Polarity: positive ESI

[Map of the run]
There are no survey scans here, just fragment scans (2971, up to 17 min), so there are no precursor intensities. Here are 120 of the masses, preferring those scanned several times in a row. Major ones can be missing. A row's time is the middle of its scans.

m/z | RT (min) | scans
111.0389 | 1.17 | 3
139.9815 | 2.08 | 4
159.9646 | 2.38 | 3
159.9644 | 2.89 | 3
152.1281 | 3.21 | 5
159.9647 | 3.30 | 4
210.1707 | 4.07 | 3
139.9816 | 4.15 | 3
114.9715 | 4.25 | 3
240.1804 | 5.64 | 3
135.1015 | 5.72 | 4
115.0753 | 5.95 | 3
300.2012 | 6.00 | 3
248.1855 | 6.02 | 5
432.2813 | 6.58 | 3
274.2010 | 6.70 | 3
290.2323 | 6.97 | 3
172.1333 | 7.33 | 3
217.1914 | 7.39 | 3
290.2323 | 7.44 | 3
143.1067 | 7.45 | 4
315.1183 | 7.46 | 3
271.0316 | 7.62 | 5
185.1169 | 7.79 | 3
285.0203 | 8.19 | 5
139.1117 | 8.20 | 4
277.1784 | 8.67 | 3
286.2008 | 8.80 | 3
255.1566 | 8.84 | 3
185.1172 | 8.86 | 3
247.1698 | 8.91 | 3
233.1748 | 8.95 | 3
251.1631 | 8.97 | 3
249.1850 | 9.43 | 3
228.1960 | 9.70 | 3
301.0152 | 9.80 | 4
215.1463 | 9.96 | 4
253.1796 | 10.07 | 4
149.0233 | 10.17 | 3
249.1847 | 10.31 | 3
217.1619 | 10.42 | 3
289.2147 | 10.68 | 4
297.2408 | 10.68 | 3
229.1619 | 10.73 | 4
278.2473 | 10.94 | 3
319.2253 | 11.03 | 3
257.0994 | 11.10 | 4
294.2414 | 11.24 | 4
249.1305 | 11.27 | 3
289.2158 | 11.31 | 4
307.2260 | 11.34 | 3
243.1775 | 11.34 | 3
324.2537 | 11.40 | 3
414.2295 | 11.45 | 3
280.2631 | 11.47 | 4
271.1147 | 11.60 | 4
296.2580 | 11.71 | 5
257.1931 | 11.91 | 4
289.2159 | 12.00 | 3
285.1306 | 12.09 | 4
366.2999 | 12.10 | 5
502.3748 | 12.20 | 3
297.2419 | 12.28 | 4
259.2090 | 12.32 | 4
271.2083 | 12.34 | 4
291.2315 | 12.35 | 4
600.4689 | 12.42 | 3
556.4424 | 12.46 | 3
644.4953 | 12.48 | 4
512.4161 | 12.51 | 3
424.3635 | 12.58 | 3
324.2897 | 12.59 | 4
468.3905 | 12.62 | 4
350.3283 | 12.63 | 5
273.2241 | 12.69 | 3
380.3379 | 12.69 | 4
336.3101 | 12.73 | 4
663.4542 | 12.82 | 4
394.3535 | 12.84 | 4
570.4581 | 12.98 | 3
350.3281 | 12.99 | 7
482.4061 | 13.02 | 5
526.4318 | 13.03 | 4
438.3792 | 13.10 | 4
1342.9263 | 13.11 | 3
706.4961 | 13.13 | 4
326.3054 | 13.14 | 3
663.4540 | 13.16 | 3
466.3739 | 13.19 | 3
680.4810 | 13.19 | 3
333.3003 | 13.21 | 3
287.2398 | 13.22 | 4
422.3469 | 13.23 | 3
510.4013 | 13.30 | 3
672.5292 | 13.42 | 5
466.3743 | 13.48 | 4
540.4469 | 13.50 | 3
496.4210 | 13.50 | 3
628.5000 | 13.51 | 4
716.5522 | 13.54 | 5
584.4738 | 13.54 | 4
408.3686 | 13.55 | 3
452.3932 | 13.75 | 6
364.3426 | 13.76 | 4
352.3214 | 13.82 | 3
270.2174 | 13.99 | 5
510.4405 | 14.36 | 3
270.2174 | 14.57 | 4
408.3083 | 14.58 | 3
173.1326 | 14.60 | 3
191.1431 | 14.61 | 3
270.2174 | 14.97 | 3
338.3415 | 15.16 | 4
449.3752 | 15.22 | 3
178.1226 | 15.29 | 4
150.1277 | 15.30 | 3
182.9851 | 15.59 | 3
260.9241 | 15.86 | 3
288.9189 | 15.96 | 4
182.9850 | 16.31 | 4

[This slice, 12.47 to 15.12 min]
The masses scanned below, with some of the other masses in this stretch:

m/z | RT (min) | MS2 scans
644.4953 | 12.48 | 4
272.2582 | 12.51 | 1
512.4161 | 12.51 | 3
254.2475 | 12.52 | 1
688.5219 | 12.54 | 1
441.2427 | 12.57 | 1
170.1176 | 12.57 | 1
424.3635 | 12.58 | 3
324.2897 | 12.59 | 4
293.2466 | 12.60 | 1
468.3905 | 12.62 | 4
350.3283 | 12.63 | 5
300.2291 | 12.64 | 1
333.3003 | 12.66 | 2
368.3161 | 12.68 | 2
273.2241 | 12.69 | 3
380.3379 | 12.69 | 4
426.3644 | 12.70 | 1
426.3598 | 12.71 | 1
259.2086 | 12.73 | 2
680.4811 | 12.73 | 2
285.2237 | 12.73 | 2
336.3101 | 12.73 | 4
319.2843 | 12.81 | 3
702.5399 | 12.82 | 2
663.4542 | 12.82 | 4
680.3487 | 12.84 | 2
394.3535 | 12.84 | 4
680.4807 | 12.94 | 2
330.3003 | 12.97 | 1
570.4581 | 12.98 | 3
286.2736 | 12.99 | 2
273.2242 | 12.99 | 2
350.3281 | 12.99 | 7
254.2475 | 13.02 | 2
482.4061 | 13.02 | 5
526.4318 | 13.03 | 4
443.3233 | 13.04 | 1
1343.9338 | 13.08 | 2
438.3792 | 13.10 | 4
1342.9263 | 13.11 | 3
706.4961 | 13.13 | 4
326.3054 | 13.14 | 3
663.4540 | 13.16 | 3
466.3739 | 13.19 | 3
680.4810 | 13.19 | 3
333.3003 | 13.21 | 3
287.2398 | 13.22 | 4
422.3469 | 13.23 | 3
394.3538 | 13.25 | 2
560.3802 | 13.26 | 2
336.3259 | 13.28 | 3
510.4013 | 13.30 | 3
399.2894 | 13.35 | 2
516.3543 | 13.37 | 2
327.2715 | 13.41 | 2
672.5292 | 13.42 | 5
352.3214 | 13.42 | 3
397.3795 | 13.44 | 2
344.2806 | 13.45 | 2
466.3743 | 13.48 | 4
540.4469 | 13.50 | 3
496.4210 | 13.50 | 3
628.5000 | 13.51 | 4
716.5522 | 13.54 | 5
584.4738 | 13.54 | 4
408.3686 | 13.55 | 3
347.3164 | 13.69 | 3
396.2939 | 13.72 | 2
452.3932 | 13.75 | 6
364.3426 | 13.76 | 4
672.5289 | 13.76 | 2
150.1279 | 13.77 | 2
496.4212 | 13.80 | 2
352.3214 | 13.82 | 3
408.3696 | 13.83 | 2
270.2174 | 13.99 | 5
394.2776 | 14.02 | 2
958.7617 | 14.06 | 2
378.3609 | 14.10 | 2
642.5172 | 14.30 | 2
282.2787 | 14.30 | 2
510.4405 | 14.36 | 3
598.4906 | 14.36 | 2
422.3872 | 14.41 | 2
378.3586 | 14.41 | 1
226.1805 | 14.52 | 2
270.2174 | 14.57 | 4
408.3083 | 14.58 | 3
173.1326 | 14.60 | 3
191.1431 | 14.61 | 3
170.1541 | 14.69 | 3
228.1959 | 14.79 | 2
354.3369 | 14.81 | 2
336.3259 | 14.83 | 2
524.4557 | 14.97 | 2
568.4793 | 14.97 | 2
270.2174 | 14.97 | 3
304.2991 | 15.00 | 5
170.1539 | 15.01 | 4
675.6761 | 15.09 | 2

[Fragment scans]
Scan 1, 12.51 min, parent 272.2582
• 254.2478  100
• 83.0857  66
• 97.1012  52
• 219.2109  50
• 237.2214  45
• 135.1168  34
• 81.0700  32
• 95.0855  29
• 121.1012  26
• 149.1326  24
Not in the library, but it fragments like 16-hydroxypalmitic acid (O=C(O)CCCCCCCCCCCCCCCO) offset by -0.9840 = +HN -O. That gives C16H33NO2 ([M+H]+). Reads as O replaced by NH (such as acid to amide). Treat the relationship as a lead only.
Peaks: m/z 81.0700 C6H9+ | m/z 83.0857 C6H11+ | m/z 95.0855 C7H11+ | m/z 97.1012 C7H13+ | m/z 121.1012 C9H13+ | m/z 135.1168 C10H15+ | m/z 149.1326 C11H17+ | m/z 219.2109 C16H27+ | m/z 237.2214 C16H29O+ | m/z 254.2478 C16H32NO+

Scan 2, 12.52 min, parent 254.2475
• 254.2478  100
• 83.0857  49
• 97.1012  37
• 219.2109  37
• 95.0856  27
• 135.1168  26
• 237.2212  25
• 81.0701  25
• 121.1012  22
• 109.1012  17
Appears at about the same time as scan 1, and together they fit one molecule, C16H33NO2, as [M+H]+ there and [M+H-H2O]+ here. The ion is then C16H32NO+.
Peaks: m/z 81.0701 C6H9+ | m/z 83.0857 C6H11+ | m/z 95.0856 C7H11+ | m/z 97.1012 C7H13+ | m/z 109.1012 C8H13+ | m/z 121.1012 C9H13+ | m/z 135.1168 C10H15+ | m/z 219.2109 C16H27+ | m/z 237.2212 C16H29O+ | m/z 254.2478 precursor

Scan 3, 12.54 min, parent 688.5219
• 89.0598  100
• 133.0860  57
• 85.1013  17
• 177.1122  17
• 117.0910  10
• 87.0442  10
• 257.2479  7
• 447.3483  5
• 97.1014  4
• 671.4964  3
Level 3: related to the [M+NH4]+ ion of Polidocanol, CCCCCCCCCCCCOCCOCCOCCOCCOCCOCCOCCOCCOCCO, with +C4H8O2 (+88.0524 Da). So [M+NH4]+ of C34H70O12. Treat the relationship as a lead only.
Peaks: m/z 85.1013 C6H13+ | m/z 87.0442 C4H7O2+ | m/z 89.0598 C4H9O2+ | m/z 97.1014 C7H13+ | m/z 117.0910 C6H13O2+ | m/z 133.0860 C6H13O3+ | m/z 177.1122 C8H17O4+ | m/z 257.2479 C16H33O2+ | m/z 671.4964 C34H71O12+

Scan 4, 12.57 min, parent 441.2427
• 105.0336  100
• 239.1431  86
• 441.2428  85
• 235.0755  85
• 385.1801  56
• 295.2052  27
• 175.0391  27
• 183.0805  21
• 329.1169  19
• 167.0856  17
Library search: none. Candidate ion formulas, none certain: C30H33O3+, score 0.69. Assuming C30H33O3+: peaks explained: 385.1801 C26H25O3+, 329.1169 C22H17O3+, 295.2052 C21H27O+, 239.1431 C17H19O+, 235.0755 C16H11O2+, 183.0805 C13H11O+, 175.0391 C10H7O3+, 167.0856 C13H11+, 105.0336 C7H5O+. Precursor loses C4H8 to 385.1801.

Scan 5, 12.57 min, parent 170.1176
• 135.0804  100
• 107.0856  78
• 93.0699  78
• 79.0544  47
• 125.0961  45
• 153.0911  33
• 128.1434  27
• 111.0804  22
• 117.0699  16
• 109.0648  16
Ion formula C9H16NO2+; adduct and structure open. (p = 1.00).
Peaks: m/z 79.0544 C6H7+ | m/z 93.0699 C7H9+ | m/z 107.0856 C8H11+ | m/z 109.0648 C7H9O+ | m/z 111.0804 C7H11O+ | m/z 117.0699 C9H9+ | m/z 125.0961 C8H13O+ | m/z 135.0804 C9H11O+ | m/z 153.0911 C9H13O2+

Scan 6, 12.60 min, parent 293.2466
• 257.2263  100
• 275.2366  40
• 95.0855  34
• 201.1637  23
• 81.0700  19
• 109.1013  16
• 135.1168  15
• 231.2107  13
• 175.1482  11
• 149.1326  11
Ion formula C19H33O2+; adduct and structure open. (p = 1.00).
Peaks: m/z 81.0700 C6H9+ | m/z 95.0855 C7H11+ | m/z 109.1013 C8H13+ | m/z 135.1168 C10H15+ | m/z 149.1326 C11H17+ | m/z 175.1482 C13H19+ | m/z 231.2107 C17H27+ | m/z 257.2263 C19H29+ | m/z 275.2366 C19H31O+

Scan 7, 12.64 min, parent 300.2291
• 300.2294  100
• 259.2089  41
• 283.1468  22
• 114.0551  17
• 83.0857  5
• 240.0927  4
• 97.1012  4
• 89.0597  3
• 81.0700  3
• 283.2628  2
Ion formula C18H31NNaO+; adduct and structure open. This ion alone may not settle the call.

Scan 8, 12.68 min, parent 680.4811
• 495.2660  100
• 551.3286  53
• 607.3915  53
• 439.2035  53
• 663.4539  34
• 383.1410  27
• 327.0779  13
[M+NH4]+ of C42H63O4P, probably Tris(2,4-di-tert-butylphenyl)phosphate, CC(C)(C)c1ccc(OP(=O)(Oc2ccc(C(C)(C)C)cc2C(C)(C)C)Oc2ccc(C(C)(C)C)cc2C(C)(C)C)c(C(C)(C)C)c1. (p = 0.84).
Peaks: m/z 327.0779 C18H16O4P+ | m/z 383.1410 C22H24O4P+ | m/z 439.2035 C26H32O4P+ | m/z 495.2660 C30H40O4P+ | m/z 551.3286 C34H48O4P+ | m/z 607.3915 C38H56O4P+ | m/z 663.4539 C42H64O4P+
Ranked candidates for C42H63O4P [M+NH4]+: Tris(2,4-di-tert-butylphenyl)phosphate, CC(C)(C)c1ccc(OP(=O)(Oc2ccc(C(C)(C)C)cc2C(C)(C)C)Oc2ccc(C(C)(C)C)cc2C(C)(C)C)c(C(C)(C)C)c1, p=0.84 | not listed, p=0.16

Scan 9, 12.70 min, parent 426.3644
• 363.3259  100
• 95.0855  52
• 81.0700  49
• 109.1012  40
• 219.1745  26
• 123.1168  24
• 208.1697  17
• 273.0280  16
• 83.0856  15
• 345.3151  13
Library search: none. Formula: undetermined. Fragments with one fitting formula: 123.1168 C9H15+, 109.1012 C8H13+, 95.0855 C7H11+, 83.0856 C6H11+, 81.0700 C6H9+.

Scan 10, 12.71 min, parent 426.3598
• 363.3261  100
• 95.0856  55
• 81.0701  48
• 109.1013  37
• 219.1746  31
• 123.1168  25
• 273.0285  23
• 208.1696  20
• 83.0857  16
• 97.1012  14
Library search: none. Candidate ion formulas, none certain: C25H48NO4+, score 0.84. The first would be C25H47NO4 as [M+H]+. Assuming C25H48NO4+: assigned product ions: 363.3261 C24H43O2+, 219.1746 C15H23O+, 208.1696 C13H22NO+, 123.1168 C9H15+, 109.1013 C8H13+, 97.1012 C7H13+, 95.0856 C7H11+, 83.0857 C6H11+, 81.0701 C6H9+.

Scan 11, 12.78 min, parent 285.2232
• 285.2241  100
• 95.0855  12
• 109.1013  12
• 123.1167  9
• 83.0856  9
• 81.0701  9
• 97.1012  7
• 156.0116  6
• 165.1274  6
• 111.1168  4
Likely formula C17H32OS ([M+H]+, ion C17H33OS+). (p = 0.88).
Peaks: m/z 81.0701 C6H9+ | m/z 83.0856 C6H11+ | m/z 95.0855 C7H11+ | m/z 97.1012 C7H13+ | m/z 109.1013 C8H13+ | m/z 111.1168 C8H15+ | m/z 123.1167 C9H15+ | m/z 165.1274 C11H17O+ | m/z 285.2241 precursor

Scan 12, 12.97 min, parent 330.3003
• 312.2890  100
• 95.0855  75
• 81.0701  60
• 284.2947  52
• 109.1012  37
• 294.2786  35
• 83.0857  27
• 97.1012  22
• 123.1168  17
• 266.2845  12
[M+H]+ of C19H39NO3; a weak lead is N-[(2S,3R)-1,3-dihydroxyoctadecan-2-yl]formamide, CCCCCCCCCCCCCCCC(O)C(CO)NC=O or something close to it. (p = 0.50).
Peaks: m/z 81.0701 C6H9+ | m/z 83.0857 C6H11+ | m/z 95.0855 C7H11+ | m/z 97.1012 C7H13+ | m/z 109.1012 C8H13+ | m/z 123.1168 C9H15+ | m/z 266.2845 C18H36N+ | m/z 284.2947 C18H38NO+ | m/z 294.2786 C19H36NO+ | m/z 312.2890 C19H38NO2+
Ranked candidates for C19H39NO3 [M+H]+: N-[(2S,3R)-1,3-dihydroxyoctadecan-2-yl]formamide, CCCCCCCCCCCCCCCC(O)C(CO)NC=O, p=0.26 | not listed, p=0.74

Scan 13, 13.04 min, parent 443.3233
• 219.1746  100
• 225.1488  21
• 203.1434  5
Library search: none. Candidate ion formulas, none certain: C22H43N4O5+, score 0.47.

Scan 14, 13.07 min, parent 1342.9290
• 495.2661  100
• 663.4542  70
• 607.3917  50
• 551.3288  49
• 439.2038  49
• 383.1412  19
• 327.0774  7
Ion formula C84H130NO8P2+; adduct and structure open. This ion alone may not settle the call. Much of the strong signal is not assigned to this ion.

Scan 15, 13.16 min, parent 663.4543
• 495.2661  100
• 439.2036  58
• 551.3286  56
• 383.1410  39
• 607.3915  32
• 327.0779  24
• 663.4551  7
Level 2: Tris(2,4-di-tert-butylphenyl)phosphate | C42H63O4P | [M+H]+ | CC(C)(C)c1ccc(OP(=O)(Oc2ccc(C(C)(C)C)cc2C(C)(C)C)Oc2ccc(C(C)(C)C)cc2C(C)(C)C)c(C(C)(C)C)c1.
Peaks: m/z 383.1410 C22H24O4P+ | m/z 439.2036 C26H32O4P+ | m/z 495.2661 C30H40O4P+ | m/z 551.3286 C34H48O4P+ | m/z 607.3915 C38H56O4P+ | m/z 663.4551 precursor

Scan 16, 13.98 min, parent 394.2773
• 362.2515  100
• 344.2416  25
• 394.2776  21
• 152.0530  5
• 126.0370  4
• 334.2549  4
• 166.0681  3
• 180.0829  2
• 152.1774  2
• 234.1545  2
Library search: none. Candidate ion formulas, none certain: C23H40NO2S+, score 0.28. Precursor loses CH4O to 362.2515.

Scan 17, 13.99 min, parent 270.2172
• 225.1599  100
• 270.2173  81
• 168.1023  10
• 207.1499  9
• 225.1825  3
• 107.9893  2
Best ion formula, uncertain: C14H28N3O2+. (p = 0.54).
Peaks: m/z 168.1023 C9H14NO2+ | m/z 207.1499 C12H19N2O+ | m/z 225.1599 C12H21N2O2+ | m/z 270.2173 precursor

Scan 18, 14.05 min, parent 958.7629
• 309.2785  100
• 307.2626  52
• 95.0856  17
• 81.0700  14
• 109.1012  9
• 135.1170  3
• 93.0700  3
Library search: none. Formula: undetermined. Fragments with one fitting formula: 109.1012 C8H13+, 95.0856 C7H11+, 81.0700 C6H9+.

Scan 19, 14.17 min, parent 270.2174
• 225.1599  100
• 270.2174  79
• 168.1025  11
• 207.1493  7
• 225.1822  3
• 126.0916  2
Likely formula C14H27N3O2 ([M+H]+, ion C14H28N3O2+). (p = 0.89).
Peaks: m/z 168.1025 C9H14NO2+ | m/z 207.1493 C12H19N2O+ | m/z 225.1599 C12H21N2O2+ | m/z 270.2174 precursor

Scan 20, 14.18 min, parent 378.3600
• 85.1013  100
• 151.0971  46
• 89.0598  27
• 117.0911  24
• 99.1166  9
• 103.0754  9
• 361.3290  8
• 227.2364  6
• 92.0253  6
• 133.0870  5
[M+NH4]+ of C21H44O4; a weak lead is 1-[1-(1-dodecoxypropan-2-yloxy)propan-2-yloxy]propan-2-ol, CCCCCCCCCCCCOCC(C)OCC(C)OCC(C)O or something close to it. (p = 0.55). Likely class: Organooxygen compounds.
Peaks: m/z 85.1013 C6H13+ | m/z 99.1166 C7H15+ | m/z 103.0754 C5H11O2+ | m/z 117.0911 C6H13O2+ | m/z 151.0971 C6H15O4+

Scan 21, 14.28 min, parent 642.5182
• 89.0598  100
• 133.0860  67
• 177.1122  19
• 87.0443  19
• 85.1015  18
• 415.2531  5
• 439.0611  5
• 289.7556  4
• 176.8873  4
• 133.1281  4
Likely formula C33H68O10 ([M+NH4]+, ion C33H72NO10+). (p = 0.86).
Peaks: m/z 85.1015 C6H13+ | m/z 87.0443 C4H7O2+ | m/z 89.0598 C4H9O2+ | m/z 133.0860 C6H13O3+ | m/z 177.1122 C8H17O4+ | m/z 415.2531 C18H39O10+
Ranked candidates for C33H68O10 [M+NH4]+: CCCCCCCCCCCCCCCOCCOCCOCCOCCOCCOCCOCCOCCOCCO, p=0.46 | CCCCCCCCCCCCCC(C)OCCOCCOCCOCCOCCOCCOCCOCCOCCO (in silico), p=0.03 | not listed, p=0.51

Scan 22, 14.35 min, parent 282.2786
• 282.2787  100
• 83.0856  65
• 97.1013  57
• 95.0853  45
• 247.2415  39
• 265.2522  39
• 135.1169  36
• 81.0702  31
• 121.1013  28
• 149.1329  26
A weak lead: FA 18:1 amide, C18H35NO, [M+H]+. (p = 0.52).
Peaks: m/z 81.0702 C6H9+ | m/z 83.0856 C6H11+ | m/z 95.0853 C7H11+ | m/z 97.1013 C7H13+ | m/z 121.1013 C9H13+ | m/z 135.1169 C10H15+ | m/z 149.1329 C11H17+ | m/z 247.2415 C18H31+ | m/z 265.2522 C18H33O+ | m/z 282.2787 precursor

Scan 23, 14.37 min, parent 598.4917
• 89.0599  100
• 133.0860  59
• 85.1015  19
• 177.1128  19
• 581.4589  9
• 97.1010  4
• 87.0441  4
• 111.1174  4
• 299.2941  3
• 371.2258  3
[M+NH4]+ of C31H64O9; a weak lead is CCCCCCCCCCCCCCCOCCOCCOCCOCCOCCOCCOCCOCCO or something close to it. (p = 0.68).
Peaks: m/z 85.1015 C6H13+ | m/z 97.1010 C7H13+

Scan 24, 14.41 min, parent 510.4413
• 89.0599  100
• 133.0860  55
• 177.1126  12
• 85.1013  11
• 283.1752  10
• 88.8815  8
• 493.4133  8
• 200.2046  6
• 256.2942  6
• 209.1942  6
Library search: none. Formula: undetermined. Fragments with one fitting formula: 89.0599 C4H9O2+, 85.1013 C6H13+. Often a marker: 89.0599 (polyethylene glycol unit); isomers are possible.

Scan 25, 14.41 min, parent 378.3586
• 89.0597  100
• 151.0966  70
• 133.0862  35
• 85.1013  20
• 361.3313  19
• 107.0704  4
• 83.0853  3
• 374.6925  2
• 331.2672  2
[M+NH4]+ of C21H44O4; a weak lead is 2-[2-(2-pentadecoxyethoxy)ethoxy]ethanol, CCCCCCCCCCCCCCCOCCOCCOCCO or something close to it. (p = 0.66).
Peaks: m/z 85.1013 C6H13+ | m/z 107.0704 C4H11O3+ | m/z 151.0966 C6H15O4+ | m/z 361.3313 C21H45O4+

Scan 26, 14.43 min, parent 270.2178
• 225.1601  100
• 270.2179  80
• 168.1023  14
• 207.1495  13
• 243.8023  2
Likely formula C14H27N3O2 ([M+H]+, ion C14H28N3O2+). (p = 0.89).
Peaks: m/z 168.1023 C9H14NO2+ | m/z 207.1495 C12H19N2O+ | m/z 225.1601 C12H21N2O2+ | m/z 270.2179 precursor

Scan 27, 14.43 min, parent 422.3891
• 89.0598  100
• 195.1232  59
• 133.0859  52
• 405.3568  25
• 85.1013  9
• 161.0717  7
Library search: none. Formula: undetermined. Fragments with one fitting formula: 89.0598 C4H9O2+, 85.1013 C6H13+. Often a marker: 89.0598 (polyethylene glycol unit); isomers are possible.

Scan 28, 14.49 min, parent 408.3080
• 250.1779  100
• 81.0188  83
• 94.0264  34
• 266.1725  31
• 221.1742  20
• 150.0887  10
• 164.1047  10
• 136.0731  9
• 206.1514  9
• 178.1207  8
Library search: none. Candidate ion formulas, none certain: C22H43NNaO4+, score 0.08.

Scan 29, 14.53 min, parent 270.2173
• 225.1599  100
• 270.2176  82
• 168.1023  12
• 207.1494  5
Likely formula C14H27N3O2 ([M+H]+, ion C14H28N3O2+). (p = 0.89).
Peaks: m/z 168.1023 C9H14NO2+ | m/z 207.1494 C12H19N2O+ | m/z 225.1599 C12H21N2O2+ | m/z 270.2176 precursor

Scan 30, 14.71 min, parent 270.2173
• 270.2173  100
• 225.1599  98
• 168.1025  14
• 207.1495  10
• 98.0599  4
Likely formula C14H27N3O2 ([M+H]+, ion C14H28N3O2+). (p = 0.89).
Peaks: m/z 168.1025 C9H14NO2+ | m/z 207.1495 C12H19N2O+ | m/z 225.1599 C12H21N2O2+ | m/z 270.2173 precursor

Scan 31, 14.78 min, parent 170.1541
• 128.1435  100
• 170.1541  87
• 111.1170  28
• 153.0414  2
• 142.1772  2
Likely formula C10H19NO ([M+H]+, ion C10H20NO+). (p = 0.88).
Peaks: m/z 111.1170 C8H15+ | m/z 128.1435 C8H18N+ | m/z 170.1541 precursor

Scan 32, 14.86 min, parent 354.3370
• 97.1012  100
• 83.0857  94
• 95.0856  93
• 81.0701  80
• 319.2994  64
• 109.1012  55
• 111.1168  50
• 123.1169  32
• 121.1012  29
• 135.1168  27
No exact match. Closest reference: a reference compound, NCCCCCCCCCCCCCCCC(=O)C1CCCCC1 ([M+H]+ 338.3417), shifted by +15.9949 (+O). That gives C22H43NO2 ([M+H]+). Treat the relationship as a lead only.
Peaks: m/z 81.0701 C6H9+ | m/z 83.0857 C6H11+ | m/z 95.0856 C7H11+ | m/z 97.1012 C7H13+ | m/z 109.1012 C8H13+ | m/z 111.1168 C8H15+ | m/z 121.1012 C9H13+ | m/z 123.1169 C9H15+ | m/z 135.1168 C10H15+ | m/z 319.2994 C22H39O+

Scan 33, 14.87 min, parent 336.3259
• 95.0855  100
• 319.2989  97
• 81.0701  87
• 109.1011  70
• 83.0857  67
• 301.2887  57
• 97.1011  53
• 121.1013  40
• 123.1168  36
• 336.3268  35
Elutes with scan 32, and the two masses fit one molecule, C22H43NO2, as [M+H]+ there and [M+H-H2O]+ here. So this ion is probably C22H42NO+.
Peaks: m/z 81.0701 C6H9+ | m/z 83.0857 C6H11+ | m/z 95.0855 C7H11+ | m/z 97.1011 C7H13+ | m/z 109.1011 C8H13+ | m/z 121.1013 C9H13+ | m/z 123.1168 C9H15+ | m/z 301.2887 C22H37+ | m/z 319.2989 C22H39O+ | m/z 336.3268 precursor

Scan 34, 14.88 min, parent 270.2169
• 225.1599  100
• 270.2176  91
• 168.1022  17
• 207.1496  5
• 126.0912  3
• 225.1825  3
Likely formula C14H27N3O2 ([M+H]+, ion C14H28N3O2+). (p = 0.89).
Peaks: m/z 168.1022 C9H14NO2+ | m/z 207.1496 C12H19N2O+ | m/z 225.1599 C12H21N2O2+ | m/z 270.2176 precursor

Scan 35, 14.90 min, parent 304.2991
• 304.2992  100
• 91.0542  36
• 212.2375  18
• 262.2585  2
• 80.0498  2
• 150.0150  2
Ion formula C21H38N+; adduct and structure open. (p = 1.00).
Peaks: m/z 80.0498 C5H6N+ | m/z 91.0542 C7H7+ | m/z 212.2375 C14H30N+ | m/z 304.2992 precursor

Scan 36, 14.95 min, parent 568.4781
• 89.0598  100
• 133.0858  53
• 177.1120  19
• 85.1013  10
[M+NH4]+ of C30H62O8; a weak lead is CCCCCCCCCCCCCCCCOCCOCCOCCOCCOCCOCCOCCO or something close to it. (p = 0.51). Likely class: Organooxygen compounds.
Peaks: m/z 85.1013 C6H13+

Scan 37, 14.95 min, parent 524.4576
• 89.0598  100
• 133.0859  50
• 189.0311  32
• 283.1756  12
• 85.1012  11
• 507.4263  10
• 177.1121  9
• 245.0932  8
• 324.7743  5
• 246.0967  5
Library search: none. Formula: undetermined. Fragments with one fitting formula: 89.0598 C4H9O2+, 85.1012 C6H13+. Often a marker: 89.0598 (polyethylene glycol unit); isomers are possible.

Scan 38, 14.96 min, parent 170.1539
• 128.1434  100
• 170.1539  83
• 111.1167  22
Likely formula C10H19NO ([M+H]+, ion C10H20NO+). (p = 0.90).
Peaks: m/z 111.1167 C8H15+ | m/z 128.1434 C8H18N+ | m/z 170.1539 precursor

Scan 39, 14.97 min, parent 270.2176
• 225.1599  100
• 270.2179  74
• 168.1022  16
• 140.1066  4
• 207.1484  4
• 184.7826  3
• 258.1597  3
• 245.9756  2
Likely formula C14H27N3O2 ([M+H]+, ion C14H28N3O2+). (p = 0.88).
Peaks: m/z 140.1066 C8H14NO+ | m/z 168.1022 C9H14NO2+ | m/z 225.1599 C12H21N2O2+ | m/z 270.2179 precursor

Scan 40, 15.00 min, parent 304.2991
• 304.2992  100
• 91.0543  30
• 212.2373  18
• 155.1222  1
Ion formula C21H38N+; adduct and structure open. (p = 1.00).
Peaks: m/z 91.0543 C7H7+ | m/z 212.2373 C14H30N+ | m/z 304.2992 precursor

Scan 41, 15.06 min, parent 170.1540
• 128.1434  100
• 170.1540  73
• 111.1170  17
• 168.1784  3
Likely formula C10H19NO ([M+H]+, ion C10H20NO+). (p = 0.90).
Peaks: m/z 111.1170 C8H15+ | m/z 128.1434 C8H18N+ | m/z 170.1540 precursor
Ranked candidates for C10H19NO [M+H]+: 1-(azonan-1-yl)ethanone, CC(=O)N1CCCCCCCC1, p=0.14 | not listed, p=0.86

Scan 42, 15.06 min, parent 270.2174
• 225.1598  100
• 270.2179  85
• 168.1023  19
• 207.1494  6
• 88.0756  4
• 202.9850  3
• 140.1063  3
Likely formula C14H27N3O2 ([M+H]+, ion C14H28N3O2+). (p = 0.89).
Peaks: m/z 88.0756 C4H10NO+ | m/z 168.1023 C9H14NO2+ | m/z 207.1494 C12H19N2O+ | m/z 225.1598 C12H21N2O2+ | m/z 270.2179 precursor

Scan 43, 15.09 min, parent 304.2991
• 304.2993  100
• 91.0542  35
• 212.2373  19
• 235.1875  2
Ion formula C21H38N+; adduct and structure open. (p = 1.00).
Peaks: m/z 91.0542 C7H7+ | m/z 212.2373 C14H30N+ | m/z 304.2993 precursor

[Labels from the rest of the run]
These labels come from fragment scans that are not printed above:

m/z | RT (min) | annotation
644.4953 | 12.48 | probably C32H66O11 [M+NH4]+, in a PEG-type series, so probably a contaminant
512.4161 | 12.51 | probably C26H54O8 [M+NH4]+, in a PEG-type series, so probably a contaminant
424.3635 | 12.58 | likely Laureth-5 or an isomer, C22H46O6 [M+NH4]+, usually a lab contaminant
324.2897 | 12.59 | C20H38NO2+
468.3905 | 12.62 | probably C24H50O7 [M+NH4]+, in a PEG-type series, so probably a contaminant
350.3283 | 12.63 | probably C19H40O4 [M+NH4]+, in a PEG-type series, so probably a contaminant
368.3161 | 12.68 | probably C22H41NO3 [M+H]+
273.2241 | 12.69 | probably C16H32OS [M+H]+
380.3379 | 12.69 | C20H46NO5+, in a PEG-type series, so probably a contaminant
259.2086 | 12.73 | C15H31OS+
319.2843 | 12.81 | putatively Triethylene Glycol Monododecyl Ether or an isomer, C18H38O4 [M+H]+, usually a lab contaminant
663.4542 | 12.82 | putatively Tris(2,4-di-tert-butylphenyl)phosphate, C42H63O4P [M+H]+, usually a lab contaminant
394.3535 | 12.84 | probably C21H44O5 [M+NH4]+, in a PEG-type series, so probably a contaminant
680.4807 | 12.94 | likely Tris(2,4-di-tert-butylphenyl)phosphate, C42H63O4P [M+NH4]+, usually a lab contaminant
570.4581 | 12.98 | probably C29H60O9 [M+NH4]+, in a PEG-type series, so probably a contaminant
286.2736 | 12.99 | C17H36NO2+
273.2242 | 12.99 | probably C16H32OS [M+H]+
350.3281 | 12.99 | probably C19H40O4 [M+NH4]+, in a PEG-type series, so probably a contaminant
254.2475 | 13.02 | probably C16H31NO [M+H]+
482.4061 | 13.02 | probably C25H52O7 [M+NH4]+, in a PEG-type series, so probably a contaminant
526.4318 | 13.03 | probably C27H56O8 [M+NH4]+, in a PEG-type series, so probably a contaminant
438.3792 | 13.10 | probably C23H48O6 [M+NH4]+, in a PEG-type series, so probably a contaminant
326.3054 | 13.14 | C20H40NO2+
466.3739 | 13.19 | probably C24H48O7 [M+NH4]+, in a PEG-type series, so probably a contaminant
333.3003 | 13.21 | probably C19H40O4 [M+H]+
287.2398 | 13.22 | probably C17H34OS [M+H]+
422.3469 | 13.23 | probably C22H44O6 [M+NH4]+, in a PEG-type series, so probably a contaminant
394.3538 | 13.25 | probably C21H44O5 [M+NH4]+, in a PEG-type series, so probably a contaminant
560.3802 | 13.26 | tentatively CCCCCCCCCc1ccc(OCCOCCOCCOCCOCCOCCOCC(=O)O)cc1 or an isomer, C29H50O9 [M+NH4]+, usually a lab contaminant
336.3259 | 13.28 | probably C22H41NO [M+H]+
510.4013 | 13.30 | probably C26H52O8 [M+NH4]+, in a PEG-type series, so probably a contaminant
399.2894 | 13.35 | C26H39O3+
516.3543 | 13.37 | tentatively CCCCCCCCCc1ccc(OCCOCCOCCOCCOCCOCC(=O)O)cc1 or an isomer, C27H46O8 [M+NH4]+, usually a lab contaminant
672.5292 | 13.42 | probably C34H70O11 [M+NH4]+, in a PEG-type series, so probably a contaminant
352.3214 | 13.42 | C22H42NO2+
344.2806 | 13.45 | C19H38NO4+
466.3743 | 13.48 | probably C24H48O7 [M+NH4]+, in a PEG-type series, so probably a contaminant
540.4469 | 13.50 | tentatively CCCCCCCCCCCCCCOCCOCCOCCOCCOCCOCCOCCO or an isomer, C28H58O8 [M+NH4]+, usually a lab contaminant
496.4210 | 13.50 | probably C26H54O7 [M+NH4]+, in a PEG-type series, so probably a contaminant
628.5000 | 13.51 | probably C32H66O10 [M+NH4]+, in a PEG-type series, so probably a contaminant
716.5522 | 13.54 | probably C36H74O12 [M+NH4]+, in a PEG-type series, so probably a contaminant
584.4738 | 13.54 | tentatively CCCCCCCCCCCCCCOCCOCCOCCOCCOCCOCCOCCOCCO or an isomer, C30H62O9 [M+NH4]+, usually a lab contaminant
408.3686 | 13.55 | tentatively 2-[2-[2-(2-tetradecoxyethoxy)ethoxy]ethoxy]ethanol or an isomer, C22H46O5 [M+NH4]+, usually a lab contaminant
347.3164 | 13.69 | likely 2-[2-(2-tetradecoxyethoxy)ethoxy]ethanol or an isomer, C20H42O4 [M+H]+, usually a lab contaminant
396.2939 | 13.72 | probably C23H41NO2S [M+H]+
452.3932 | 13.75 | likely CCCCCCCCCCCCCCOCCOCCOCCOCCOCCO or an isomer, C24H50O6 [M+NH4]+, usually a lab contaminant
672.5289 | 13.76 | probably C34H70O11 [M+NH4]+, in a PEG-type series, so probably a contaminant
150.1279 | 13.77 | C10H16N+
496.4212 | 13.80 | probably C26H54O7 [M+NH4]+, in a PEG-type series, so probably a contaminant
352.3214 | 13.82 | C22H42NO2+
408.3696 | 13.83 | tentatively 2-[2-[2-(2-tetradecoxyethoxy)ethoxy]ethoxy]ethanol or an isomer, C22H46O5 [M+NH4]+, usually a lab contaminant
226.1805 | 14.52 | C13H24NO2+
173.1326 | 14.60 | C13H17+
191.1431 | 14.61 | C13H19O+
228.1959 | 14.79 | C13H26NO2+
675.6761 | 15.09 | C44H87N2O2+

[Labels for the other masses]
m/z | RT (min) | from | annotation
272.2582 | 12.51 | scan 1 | probably C16H33NO2 [M+H]+
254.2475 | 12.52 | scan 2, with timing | probably [M+H-H2O]+ of the molecule that gives 272.2582 (C16H33NO2)
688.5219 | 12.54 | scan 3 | probably C34H70O12 [M+NH4]+, in a PEG-type series, so probably a contaminant
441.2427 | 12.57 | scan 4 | unlabelled
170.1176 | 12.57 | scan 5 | C9H16NO2+
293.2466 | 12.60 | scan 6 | C19H33O2+
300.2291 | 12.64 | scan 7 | probably C18H31NNaO+
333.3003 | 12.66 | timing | probably [M+H]+ of the molecule that gives 350.3283 (C19H40O4), in a PEG-type series, so probably a contaminant
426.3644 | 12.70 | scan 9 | unlabelled
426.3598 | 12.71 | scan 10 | unlabelled
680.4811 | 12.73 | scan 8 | likely Tris(2,4-di-tert-butylphenyl)phosphate, C42H63O4P [M+NH4]+, usually a lab contaminant
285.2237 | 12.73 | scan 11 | probably C17H32OS [M+H]+
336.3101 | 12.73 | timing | probably [M+NH4]+ of the molecule that gives 319.2843 (putatively Triethylene Glycol Monododecyl Ether or an isomer), usually a lab contaminant
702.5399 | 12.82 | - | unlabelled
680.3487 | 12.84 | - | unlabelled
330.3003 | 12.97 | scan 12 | tentatively N-[(2S,3R)-1,3-dihydroxyoctadecan-2-yl]formamide or an isomer, C19H39NO3 [M+H]+
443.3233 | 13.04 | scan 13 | unlabelled
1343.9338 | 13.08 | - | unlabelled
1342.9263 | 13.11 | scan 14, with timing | probably [2M+NH4]+ of the molecule that gives 663.4540 (putatively Tris(2,4-di-tert-butylphenyl)phosphate), usually a lab contaminant
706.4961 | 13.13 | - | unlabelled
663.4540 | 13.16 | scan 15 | putatively Tris(2,4-di-tert-butylphenyl)phosphate, C42H63O4P [M+H]+, usually a lab contaminant
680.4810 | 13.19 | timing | probably [M+NH4]+ of the molecule that gives 663.4540 (putatively Tris(2,4-di-tert-butylphenyl)phosphate), usually a lab contaminant
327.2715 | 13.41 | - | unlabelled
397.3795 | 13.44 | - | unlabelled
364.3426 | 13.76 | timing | probably [M+NH4]+ of the molecule that gives 347.3164 (likely 2-[2-(2-tetradecoxyethoxy)ethoxy]ethanol or an isomer), usually a lab contaminant
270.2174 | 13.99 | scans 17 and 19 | probably C14H27N3O2 [M+H]+
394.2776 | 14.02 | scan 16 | unlabelled
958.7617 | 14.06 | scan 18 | unlabelled
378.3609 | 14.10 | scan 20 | tentatively 1-[1-(1-dodecoxypropan-2-yloxy)propan-2-yloxy]propan-2-ol or an isomer, C21H44O4 [M+NH4]+, usually a lab contaminant
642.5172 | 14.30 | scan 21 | probably C33H68O10 [M+NH4]+, in a PEG-type series, so probably a contaminant
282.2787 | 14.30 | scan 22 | tentatively FA 18:1 amide, C18H35NO [M+H]+, usually a lab contaminant
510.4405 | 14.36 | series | probably an ethoxylated polymer, in a series 44.026 Da apart in neutral mass
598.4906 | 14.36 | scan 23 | tentatively CCCCCCCCCCCCCCCOCCOCCOCCOCCOCCOCCOCCOCCO or an isomer, C31H64O9 [M+NH4]+, usually a lab contaminant
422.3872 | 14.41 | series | probably an ethoxylated polymer, in a series 44.026 Da apart in neutral mass
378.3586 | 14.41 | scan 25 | tentatively 2-[2-(2-pentadecoxyethoxy)ethoxy]ethanol or an isomer, C21H44O4 [M+NH4]+, usually a lab contaminant
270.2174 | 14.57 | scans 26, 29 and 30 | probably C14H27N3O2 [M+H]+
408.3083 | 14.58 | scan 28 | unlabelled
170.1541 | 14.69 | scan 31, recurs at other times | probably C10H19NO [M+H]+ (perhaps background, or a peak's tail)
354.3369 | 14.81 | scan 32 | probably C22H43NO2 [M+H]+
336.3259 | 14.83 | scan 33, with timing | probably [M+H-H2O]+ of the molecule that gives 354.3369 (C22H43NO2)
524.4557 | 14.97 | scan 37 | unlabelled
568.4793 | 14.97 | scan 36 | tentatively CCCCCCCCCCCCCCCCOCCOCCOCCOCCOCCOCCOCCO or an isomer, C30H62O8 [M+NH4]+, usually a lab contaminant
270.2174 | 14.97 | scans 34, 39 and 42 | probably C14H27N3O2 [M+H]+
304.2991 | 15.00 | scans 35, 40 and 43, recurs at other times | C21H38N+ (perhaps background, or a peak's tail)
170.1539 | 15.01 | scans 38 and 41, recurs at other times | probably C10H19NO [M+H]+ (perhaps background, or a peak's tail)

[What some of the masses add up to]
- At 12.51 min, 2 masses probably come from one molecule, C16H33NO2: 272.2582 [M+H]+ and 254.2475 [M+H-H2O]+.
- At 12.63 min, 2 masses probably come from one molecule, C19H40O4, in a PEG-type series, so probably a contaminant: 350.3283 [M+NH4]+ and 333.3003 [M+H]+.
- At 12.81 min, 2 masses probably come from one molecule, putatively Triethylene Glycol Monododecyl Ether or an isomer (C18H38O4), usually a lab contaminant: 319.2843 [M+H]+ and 336.3101 [M+NH4]+.
- At 13.16 min, 3 masses probably come from one molecule, putatively Tris(2,4-di-tert-butylphenyl)phosphate (C42H63O4P), usually a lab contaminant: 663.4540 [M+H]+, 680.4810 [M+NH4]+ and 1342.9263 [2M+NH4]+.
- At 13.69 min, 2 masses probably come from one molecule, likely 2-[2-(2-tetradecoxyethoxy)ethoxy]ethanol or an isomer (C20H42O4), usually a lab contaminant: 347.3164 [M+H]+ and 364.3426 [M+NH4]+.
- At 14.81 min, 2 masses probably come from one molecule, C22H43NO2: 354.3369 [M+H]+ and 336.3259 [M+H-H2O]+.